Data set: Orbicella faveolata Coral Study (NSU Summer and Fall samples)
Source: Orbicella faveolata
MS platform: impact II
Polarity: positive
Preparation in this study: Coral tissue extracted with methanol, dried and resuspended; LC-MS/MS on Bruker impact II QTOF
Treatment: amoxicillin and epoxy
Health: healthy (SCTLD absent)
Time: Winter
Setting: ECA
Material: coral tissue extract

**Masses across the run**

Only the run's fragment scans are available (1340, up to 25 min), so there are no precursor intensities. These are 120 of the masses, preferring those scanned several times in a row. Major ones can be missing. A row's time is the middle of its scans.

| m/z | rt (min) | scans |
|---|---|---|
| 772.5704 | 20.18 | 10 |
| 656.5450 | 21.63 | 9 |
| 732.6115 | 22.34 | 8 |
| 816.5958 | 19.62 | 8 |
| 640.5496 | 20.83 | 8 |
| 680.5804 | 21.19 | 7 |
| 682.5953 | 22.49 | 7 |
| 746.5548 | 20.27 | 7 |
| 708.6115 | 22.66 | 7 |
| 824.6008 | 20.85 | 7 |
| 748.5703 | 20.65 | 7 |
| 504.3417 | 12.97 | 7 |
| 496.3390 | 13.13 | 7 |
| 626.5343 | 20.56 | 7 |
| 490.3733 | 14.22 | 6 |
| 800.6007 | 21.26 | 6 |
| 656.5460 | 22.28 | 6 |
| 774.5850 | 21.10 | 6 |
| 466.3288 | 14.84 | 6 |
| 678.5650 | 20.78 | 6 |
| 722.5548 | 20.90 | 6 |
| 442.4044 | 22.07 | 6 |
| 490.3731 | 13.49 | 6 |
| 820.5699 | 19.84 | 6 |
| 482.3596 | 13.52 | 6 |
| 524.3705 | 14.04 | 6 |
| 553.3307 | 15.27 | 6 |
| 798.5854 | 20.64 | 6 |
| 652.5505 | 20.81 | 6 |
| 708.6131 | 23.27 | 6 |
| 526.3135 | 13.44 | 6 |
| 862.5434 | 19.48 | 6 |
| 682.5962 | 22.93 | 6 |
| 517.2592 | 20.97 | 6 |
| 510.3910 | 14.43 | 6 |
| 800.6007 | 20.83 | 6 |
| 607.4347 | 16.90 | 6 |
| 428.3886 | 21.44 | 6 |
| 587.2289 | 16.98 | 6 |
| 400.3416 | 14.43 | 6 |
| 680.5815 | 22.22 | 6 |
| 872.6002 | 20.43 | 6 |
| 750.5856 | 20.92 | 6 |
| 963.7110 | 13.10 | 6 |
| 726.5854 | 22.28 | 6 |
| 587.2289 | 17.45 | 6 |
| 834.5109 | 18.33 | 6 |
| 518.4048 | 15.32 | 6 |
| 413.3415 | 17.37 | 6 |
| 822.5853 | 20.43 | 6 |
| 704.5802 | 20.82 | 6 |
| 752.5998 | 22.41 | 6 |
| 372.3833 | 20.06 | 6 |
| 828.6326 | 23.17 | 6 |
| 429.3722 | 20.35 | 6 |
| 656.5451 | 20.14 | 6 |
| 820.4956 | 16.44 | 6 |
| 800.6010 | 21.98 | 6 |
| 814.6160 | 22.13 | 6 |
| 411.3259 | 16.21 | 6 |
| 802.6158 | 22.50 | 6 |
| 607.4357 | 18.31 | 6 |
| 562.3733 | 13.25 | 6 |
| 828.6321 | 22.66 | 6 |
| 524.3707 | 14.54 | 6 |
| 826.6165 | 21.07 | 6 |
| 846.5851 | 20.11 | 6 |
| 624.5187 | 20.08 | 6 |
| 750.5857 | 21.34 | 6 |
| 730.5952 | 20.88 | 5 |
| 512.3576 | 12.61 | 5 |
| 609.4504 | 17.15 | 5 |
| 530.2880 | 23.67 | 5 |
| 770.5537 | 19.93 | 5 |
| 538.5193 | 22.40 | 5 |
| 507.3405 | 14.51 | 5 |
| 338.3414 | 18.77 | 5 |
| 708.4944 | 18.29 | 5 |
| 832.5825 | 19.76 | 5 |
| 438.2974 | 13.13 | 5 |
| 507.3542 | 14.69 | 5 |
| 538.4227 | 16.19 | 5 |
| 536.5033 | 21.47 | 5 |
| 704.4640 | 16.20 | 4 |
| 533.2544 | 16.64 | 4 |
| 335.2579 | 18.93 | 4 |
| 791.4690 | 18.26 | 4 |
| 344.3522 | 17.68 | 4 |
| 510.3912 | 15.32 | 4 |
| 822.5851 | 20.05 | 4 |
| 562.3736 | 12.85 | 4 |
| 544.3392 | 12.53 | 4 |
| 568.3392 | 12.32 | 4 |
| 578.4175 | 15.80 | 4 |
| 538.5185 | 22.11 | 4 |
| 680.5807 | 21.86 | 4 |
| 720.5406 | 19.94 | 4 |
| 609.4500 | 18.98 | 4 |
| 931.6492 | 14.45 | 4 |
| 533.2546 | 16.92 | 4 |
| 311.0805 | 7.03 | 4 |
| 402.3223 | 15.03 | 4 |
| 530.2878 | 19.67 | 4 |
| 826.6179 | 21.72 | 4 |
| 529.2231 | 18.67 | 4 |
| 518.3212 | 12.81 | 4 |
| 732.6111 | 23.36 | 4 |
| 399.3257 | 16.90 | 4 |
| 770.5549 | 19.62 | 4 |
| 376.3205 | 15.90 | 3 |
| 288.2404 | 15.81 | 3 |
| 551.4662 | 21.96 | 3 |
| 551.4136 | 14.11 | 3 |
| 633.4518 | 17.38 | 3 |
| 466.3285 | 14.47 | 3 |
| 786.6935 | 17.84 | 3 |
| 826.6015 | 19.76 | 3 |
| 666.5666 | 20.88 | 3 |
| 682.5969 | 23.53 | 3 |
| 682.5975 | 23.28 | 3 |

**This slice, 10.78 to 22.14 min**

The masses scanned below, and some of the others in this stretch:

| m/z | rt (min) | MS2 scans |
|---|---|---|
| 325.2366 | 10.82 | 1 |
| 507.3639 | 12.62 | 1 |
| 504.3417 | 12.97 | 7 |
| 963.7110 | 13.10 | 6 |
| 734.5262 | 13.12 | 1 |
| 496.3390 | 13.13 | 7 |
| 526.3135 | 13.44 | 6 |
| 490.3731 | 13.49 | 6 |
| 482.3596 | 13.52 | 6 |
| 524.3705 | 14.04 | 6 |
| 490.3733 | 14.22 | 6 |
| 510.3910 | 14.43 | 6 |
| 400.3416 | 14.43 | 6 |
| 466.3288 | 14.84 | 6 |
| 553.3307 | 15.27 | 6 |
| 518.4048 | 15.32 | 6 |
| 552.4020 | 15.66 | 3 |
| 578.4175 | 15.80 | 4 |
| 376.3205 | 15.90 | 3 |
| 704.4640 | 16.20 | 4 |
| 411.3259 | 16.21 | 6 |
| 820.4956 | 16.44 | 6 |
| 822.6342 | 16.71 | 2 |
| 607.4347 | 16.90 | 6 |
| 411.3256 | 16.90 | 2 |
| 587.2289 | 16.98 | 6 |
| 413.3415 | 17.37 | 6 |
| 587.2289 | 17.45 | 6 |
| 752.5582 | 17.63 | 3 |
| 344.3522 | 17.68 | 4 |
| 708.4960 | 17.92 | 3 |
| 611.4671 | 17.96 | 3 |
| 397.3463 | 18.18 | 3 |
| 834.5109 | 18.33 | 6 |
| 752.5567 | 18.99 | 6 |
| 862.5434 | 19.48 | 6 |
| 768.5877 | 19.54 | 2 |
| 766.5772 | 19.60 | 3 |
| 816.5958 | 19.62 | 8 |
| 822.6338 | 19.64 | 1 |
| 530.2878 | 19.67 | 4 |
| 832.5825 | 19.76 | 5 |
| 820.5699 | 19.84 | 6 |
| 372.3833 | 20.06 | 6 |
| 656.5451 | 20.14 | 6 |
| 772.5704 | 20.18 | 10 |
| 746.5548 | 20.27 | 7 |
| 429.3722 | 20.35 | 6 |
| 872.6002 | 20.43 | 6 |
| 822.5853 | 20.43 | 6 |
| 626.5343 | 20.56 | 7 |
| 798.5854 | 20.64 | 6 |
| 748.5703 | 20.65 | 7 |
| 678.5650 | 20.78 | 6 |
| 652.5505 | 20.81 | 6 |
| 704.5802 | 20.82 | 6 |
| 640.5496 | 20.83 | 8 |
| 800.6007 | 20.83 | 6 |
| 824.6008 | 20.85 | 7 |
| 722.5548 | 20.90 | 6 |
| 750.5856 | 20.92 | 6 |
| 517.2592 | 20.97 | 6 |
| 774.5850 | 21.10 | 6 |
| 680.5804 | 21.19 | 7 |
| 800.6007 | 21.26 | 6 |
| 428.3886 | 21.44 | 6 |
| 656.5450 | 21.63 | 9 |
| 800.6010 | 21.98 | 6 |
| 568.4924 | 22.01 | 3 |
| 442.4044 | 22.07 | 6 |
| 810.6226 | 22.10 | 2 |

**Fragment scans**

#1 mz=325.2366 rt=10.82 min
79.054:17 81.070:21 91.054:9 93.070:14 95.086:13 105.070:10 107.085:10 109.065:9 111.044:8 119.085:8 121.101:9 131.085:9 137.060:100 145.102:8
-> Ion C19H33O4+, likely [M+H]+ of C19H32O4; structure open.
Fragment ions: 79.054 C6H7+; 81.070 C6H9+; 91.054 C7H7+; 93.070 C7H9+; 95.086 C7H11+; 105.070 C8H9+; 107.085 C8H11+; 109.065 C7H9O+; 111.044 C6H7O2+; 119.085 C9H11+; 121.101 C9H13+; 131.085 C10H11+; 137.060 C8H9O2+; 145.102 C11H13+

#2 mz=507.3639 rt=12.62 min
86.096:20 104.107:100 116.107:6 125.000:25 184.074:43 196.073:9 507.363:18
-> Small ions: 116.107 C6H14NO+, 104.107 C5H14NO+, 86.096 C5H12N+.

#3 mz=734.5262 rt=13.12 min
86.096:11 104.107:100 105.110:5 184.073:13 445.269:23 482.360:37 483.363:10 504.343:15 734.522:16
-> Small ions: 104.107 C5H14NO+, 86.096 C5H12N+.

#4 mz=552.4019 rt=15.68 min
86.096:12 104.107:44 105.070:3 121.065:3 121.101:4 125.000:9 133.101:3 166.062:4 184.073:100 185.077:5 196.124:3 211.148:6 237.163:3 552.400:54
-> LPC 20:0, C28H58NO7P, [M+H]+; lysophosphatidylcholine by its class-specific fragments. Branching and the place of the chain on the backbone are not determined.
Fragment ions: 86.096 C5H12N+; 104.107 C5H14NO+; 121.101 C9H13+; 125.000 C2H6O4P+; 211.148 C16H19+; 552.400 precursor

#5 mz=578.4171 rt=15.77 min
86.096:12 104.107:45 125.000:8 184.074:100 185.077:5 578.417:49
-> LPC 22:1, C30H60NO7P, [M+H]+; lysophosphatidylcholine by its class-specific fragments. The chain is known only by its carbons and double bonds.
Fragment ions: 86.096 C5H12N+; 104.107 C5H14NO+; 125.000 C2H6O4P+; 578.417 precursor

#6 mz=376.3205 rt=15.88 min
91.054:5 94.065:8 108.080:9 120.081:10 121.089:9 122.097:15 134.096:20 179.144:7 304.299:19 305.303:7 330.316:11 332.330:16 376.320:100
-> Composition C24H42NO2+; not identified further.
Fragment ions: 91.054 C7H7+; 94.065 C6H8N+; 108.080 C7H10N+; 120.081 C8H10N+; 121.089 C8H11N+•; 122.097 C8H12N+; 134.096 C9H12N+; 179.144 C12H19O+; 304.299 C21H38N+; 330.316 C23H40N+; 332.330 C23H42N+; 376.320 precursor

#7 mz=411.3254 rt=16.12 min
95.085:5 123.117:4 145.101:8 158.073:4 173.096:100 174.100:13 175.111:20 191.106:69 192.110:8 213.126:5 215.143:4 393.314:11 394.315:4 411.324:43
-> Composition C28H43O2+; not identified further. Likely class: Steroids and steroid derivatives.
Fragment ions: 95.085 C7H11+; 123.117 C9H15+; 145.101 C11H13+; 173.096 C12H13O+; 175.111 C12H15O+; 191.106 C12H15O2+; 213.126 C15H17O+; 215.143 C15H19O+; 393.314 C28H41O+; 411.324 precursor

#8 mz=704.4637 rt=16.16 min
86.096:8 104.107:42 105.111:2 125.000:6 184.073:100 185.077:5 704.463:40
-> Lipid: PC O-32:8 (C40H66NO7P, [M+H]+). Only the total of carbons and double bonds is known.
Fragment ions: 86.096 C5H12N+; 104.107 C5H14NO+; 125.000 C2H6O4P+; 704.463 precursor

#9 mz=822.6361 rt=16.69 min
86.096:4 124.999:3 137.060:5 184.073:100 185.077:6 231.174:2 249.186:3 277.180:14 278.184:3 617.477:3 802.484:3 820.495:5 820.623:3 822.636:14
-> ether phosphatidylcholine; PC O-40:5; C48H88NO7P; [M+H]+.
Fragment ions: 137.060 C8H9O2+; 277.180 C17H25O3+; 822.636 precursor

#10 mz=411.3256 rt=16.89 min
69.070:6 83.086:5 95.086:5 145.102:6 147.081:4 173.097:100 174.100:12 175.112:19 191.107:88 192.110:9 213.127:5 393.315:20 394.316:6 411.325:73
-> Composition C28H43O2+; not identified further. Likely class: Steroids and steroid derivatives.
Fragment ions: 69.070 C5H9+; 83.086 C6H11+; 95.086 C7H11+; 145.102 C11H13+; 147.081 C10H11O+; 173.097 C12H13O+; 175.112 C12H15O+; 191.107 C12H15O2+; 213.127 C15H17O+; 393.315 C28H41O+; 411.325 precursor

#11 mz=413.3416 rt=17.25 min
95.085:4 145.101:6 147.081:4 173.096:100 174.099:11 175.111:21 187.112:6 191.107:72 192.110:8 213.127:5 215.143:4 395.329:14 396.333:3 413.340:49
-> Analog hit: Ergosterol peroxide | CC(C)C(C)C=CC(C)C1CCC2C1(C)CCC1C23C=CC2(CC(O)CCC12C)OO3 | [M+H-H2O]+ | delta +2.0157 | +H2. Ion formula C28H45O2+. Probably two more hydrogens (a reduced form); the site is not known. The link is tentative.
Fragment ions: 95.085 C7H11+; 145.101 C11H13+; 147.081 C10H11O+; 173.096 C12H13O+; 175.111 C12H15O+; 187.112 C13H15O+; 191.107 C12H15O2+; 213.127 C15H17O+; 215.143 C15H19O+; 395.329 C28H43O+; 413.340 precursor

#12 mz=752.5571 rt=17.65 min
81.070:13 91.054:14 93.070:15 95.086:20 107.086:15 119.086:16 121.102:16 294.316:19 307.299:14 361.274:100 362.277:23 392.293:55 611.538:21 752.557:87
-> Composition C43H79NO7P+; not identified further. Likely class: Glycerophospholipids.
Fragment ions: 81.070 C6H9+; 91.054 C7H7+; 93.070 C7H9+; 95.086 C7H11+; 107.086 C8H11+; 119.086 C9H11+; 121.102 C9H13+; 294.316 C20H40N+; 307.299 C21H39O+; 361.274 C23H37O3+; 611.538 C41H71O3+; 752.557 precursor

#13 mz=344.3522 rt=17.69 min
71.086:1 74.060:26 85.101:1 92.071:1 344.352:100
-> Ion C21H46NO2+, likely [M+H]+ of C21H45NO2; structure open.
Structure candidates for C21H45NO2 [M+H]+, most likely first: 1-amino-3-octadecoxypropan-2-ol, CCCCCCCCCCCCCCCCCCOCC(O)CN 0.11; 2-amino-3-octadecoxypropan-1-ol, CCCCCCCCCCCCCCCCCCOCC(N)CO 0.04; none of these 0.85
Fragment ions: 71.086 C5H11+; 74.060 C3H8NO+; 85.101 C6H13+; 92.071 C3H10NO2+; 344.352 precursor

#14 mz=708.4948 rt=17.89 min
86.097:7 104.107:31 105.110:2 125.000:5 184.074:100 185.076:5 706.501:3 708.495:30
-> Lipid: PC O-32:6 (C40H70NO7P, [M+H]+). Sum composition; the individual chains are not resolved.
Fragment ions: 86.097 C5H12N+; 104.107 C5H14NO+; 125.000 C2H6O4P+; 708.495 precursor

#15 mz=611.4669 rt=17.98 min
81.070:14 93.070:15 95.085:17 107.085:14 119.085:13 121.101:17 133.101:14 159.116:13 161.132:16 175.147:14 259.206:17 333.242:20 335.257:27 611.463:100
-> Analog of DG 36:6; mass difference -2.0157, -H2. Ion C39H63O5+, neutral C39H62O5. The link is tentative.
Fragment ions: 81.070 C6H9+; 93.070 C7H9+; 95.085 C7H11+; 107.085 C8H11+; 119.085 C9H11+; 121.101 C9H13+; 133.101 C10H13+; 159.116 C12H15+; 161.132 C12H17+; 175.147 C13H19+; 259.206 C18H27O+; 333.242 C21H33O3+; 335.257 C21H35O3+; 611.463 precursor

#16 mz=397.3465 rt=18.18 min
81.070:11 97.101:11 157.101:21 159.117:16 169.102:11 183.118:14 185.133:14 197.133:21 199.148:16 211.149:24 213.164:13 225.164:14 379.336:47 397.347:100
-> Composition C28H45O+; not identified further. Likely class: Steroids and steroid derivatives.
Fragment ions: 81.070 C6H9+; 97.101 C7H13+; 157.101 C12H13+; 159.117 C12H15+; 169.102 C13H13+; 183.118 C14H15+; 185.133 C14H17+; 197.133 C15H17+; 199.148 C15H19+; 211.149 C16H19+; 213.164 C16H21+; 225.164 C17H21+; 379.336 C28H43+; 397.347 precursor

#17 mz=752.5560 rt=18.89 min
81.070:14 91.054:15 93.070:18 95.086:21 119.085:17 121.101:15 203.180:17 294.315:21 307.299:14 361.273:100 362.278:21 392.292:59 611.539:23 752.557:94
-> Composition C43H79NO7P+; not identified further. Likely class: Glycerophospholipids.
Fragment ions: 81.070 C6H9+; 91.054 C7H7+; 93.070 C7H9+; 95.086 C7H11+; 119.085 C9H11+; 121.101 C9H13+; 203.180 C15H23+; 294.315 C20H40N+; 307.299 C21H39O+; 361.273 C23H37O3+; 392.292 C20H43NO4P+; 611.539 C41H71O3+; 752.557 precursor

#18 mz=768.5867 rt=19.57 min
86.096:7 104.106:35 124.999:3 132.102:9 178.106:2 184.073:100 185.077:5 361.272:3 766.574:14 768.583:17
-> Level 3: PC O-36:4 | C44H82NO7P | [M+H]+. Sum composition; the individual chains are not resolved.
Fragment ions: 86.096 C5H12N+; 104.106 C5H14NO+; 132.102 C6H14NO2+; 768.583 precursor

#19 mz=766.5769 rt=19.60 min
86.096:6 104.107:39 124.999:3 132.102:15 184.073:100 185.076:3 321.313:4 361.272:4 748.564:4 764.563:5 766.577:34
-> Level 3: PC O-36:5 | C44H80NO7P | [M+H]+. Only the total of carbons and double bonds is known.
Fragment ions: 86.096 C5H12N+; 104.107 C5H14NO+; 132.102 C6H14NO2+; 766.577 precursor

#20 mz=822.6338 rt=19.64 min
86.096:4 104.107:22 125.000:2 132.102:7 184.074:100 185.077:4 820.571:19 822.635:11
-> [M+H]+ of PC O-40:5, C48H88NO7P (rule-based lipid annotation). Only the total of carbons and double bonds is known.
Fragment ions: 104.107 C5H14NO+; 132.102 C6H14NO2+; 822.635 precursor

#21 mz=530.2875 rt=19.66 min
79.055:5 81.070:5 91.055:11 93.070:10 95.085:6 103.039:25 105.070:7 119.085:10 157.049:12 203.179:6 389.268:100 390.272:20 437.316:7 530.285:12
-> Composition C26H45NO8P+; not identified further. Likely class: Glycerophospholipids.
Fragment ions: 79.055 C6H7+; 81.070 C6H9+; 91.055 C7H7+; 93.070 C7H9+; 95.085 C7H11+; 103.039 C4H7O3+; 105.070 C8H9+; 119.085 C9H11+; 157.049 C7H9O4+; 203.179 C15H23+; 389.268 C24H37O4+; 530.285 precursor

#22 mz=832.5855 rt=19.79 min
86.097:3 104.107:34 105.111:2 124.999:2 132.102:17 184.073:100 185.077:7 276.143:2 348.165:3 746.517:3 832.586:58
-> Level 3: PC 40:7 | C48H82NO8P | [M+H]+. Only the total of carbons and double bonds is known.
Fragment ions: 104.107 C5H14NO+; 132.102 C6H14NO2+; 832.586 precursor

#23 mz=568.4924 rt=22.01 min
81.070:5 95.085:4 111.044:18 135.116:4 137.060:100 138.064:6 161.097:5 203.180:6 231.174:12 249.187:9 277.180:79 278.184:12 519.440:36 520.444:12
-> Tentative formulas, best first: C34H66NO5+, score 0.88. If C34H66NO5+: fragments: 519.440 C33H59O4+, 277.180 C17H25O3+, 231.174 C16H23O+, 203.180 C15H23+, 161.097 C11H13O+, 137.060 C8H9O2+, 135.116 C10H15+, 111.044 C6H7O2+, 95.085 C7H11+, 81.070 C6H9+.

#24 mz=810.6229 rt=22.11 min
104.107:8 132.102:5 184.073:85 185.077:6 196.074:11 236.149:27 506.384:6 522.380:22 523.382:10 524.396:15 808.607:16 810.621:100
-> Small ions: 132.102 C6H14NO2+, 104.107 C5H14NO+.

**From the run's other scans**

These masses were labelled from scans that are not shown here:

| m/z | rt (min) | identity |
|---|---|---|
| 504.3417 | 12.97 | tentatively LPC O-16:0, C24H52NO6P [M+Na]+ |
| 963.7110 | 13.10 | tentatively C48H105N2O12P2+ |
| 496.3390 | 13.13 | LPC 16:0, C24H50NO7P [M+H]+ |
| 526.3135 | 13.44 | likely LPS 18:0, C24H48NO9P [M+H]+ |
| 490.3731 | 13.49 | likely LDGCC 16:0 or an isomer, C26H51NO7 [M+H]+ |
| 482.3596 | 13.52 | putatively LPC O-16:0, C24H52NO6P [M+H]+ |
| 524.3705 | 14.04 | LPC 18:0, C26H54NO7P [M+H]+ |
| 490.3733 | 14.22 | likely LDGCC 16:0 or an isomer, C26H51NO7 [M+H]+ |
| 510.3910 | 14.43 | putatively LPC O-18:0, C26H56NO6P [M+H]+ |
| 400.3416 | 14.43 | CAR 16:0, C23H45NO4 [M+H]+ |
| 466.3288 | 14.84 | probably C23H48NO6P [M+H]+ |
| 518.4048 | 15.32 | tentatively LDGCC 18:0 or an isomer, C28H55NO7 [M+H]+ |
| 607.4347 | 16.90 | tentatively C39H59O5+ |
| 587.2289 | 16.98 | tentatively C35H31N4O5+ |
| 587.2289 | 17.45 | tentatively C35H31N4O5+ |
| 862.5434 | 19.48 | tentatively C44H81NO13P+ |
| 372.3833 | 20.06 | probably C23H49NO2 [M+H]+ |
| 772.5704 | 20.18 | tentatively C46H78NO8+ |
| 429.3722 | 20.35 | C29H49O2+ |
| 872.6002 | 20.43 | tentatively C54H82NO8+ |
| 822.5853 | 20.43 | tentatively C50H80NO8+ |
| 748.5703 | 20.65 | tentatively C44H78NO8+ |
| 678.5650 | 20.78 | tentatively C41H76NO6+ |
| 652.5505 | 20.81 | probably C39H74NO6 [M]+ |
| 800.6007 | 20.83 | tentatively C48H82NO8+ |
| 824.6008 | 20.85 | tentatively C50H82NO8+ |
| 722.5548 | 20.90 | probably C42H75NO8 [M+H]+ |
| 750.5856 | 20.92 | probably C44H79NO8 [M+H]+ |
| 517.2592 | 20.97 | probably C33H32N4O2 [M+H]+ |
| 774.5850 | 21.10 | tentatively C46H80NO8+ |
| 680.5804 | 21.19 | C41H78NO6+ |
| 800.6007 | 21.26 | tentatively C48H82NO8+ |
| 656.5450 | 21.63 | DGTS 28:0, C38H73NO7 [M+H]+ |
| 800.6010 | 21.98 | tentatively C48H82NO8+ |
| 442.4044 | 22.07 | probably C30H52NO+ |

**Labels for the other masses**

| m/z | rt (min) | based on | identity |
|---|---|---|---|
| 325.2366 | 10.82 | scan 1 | probably C19H32O4 [M+H]+ |
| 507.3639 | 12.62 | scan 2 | unlabelled |
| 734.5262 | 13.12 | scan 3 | unlabelled |
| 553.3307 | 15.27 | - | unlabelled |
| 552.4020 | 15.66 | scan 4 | LPC 20:0, C28H58NO7P [M+H]+ |
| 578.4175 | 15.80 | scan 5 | LPC 22:1, C30H60NO7P [M+H]+ |
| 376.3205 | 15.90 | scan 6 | C24H42NO2+ |
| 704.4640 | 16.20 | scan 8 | PC O-32:8, C40H66NO7P [M+H]+ |
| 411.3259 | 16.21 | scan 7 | C28H43O2+ |
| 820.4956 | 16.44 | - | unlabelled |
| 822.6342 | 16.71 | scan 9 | PC O-40:5, C48H88NO7P [M+H]+ |
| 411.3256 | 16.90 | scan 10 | C28H43O2+ |
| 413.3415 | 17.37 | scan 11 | C28H45O2+ |
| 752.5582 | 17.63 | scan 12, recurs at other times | C43H79NO7P+ (perhaps background, or a peak's tail) |
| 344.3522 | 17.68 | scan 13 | probably C21H45NO2 [M+H]+ |
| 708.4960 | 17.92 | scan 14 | PC O-32:6, C40H70NO7P [M+H]+ |
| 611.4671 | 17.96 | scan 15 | C39H63O5+ |
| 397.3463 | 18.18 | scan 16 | C28H45O+ |
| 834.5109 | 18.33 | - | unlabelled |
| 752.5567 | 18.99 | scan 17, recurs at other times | C43H79NO7P+ (perhaps background, or a peak's tail) |
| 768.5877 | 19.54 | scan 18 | PC O-36:4, C44H82NO7P [M+H]+ |
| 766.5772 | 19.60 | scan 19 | PC O-36:5, C44H80NO7P [M+H]+ |
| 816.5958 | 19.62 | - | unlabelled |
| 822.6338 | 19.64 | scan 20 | PC O-40:5, C48H88NO7P [M+H]+ |
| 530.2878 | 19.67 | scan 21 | C26H45NO8P+ |
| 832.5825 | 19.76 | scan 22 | PC 40:7, C48H82NO8P [M+H]+ |
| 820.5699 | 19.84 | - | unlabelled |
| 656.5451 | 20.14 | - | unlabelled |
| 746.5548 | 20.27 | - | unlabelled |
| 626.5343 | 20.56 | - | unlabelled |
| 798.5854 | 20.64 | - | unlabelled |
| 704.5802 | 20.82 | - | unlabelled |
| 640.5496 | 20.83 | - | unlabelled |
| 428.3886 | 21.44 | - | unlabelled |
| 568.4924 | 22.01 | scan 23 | unlabelled |
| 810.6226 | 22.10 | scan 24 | unlabelled |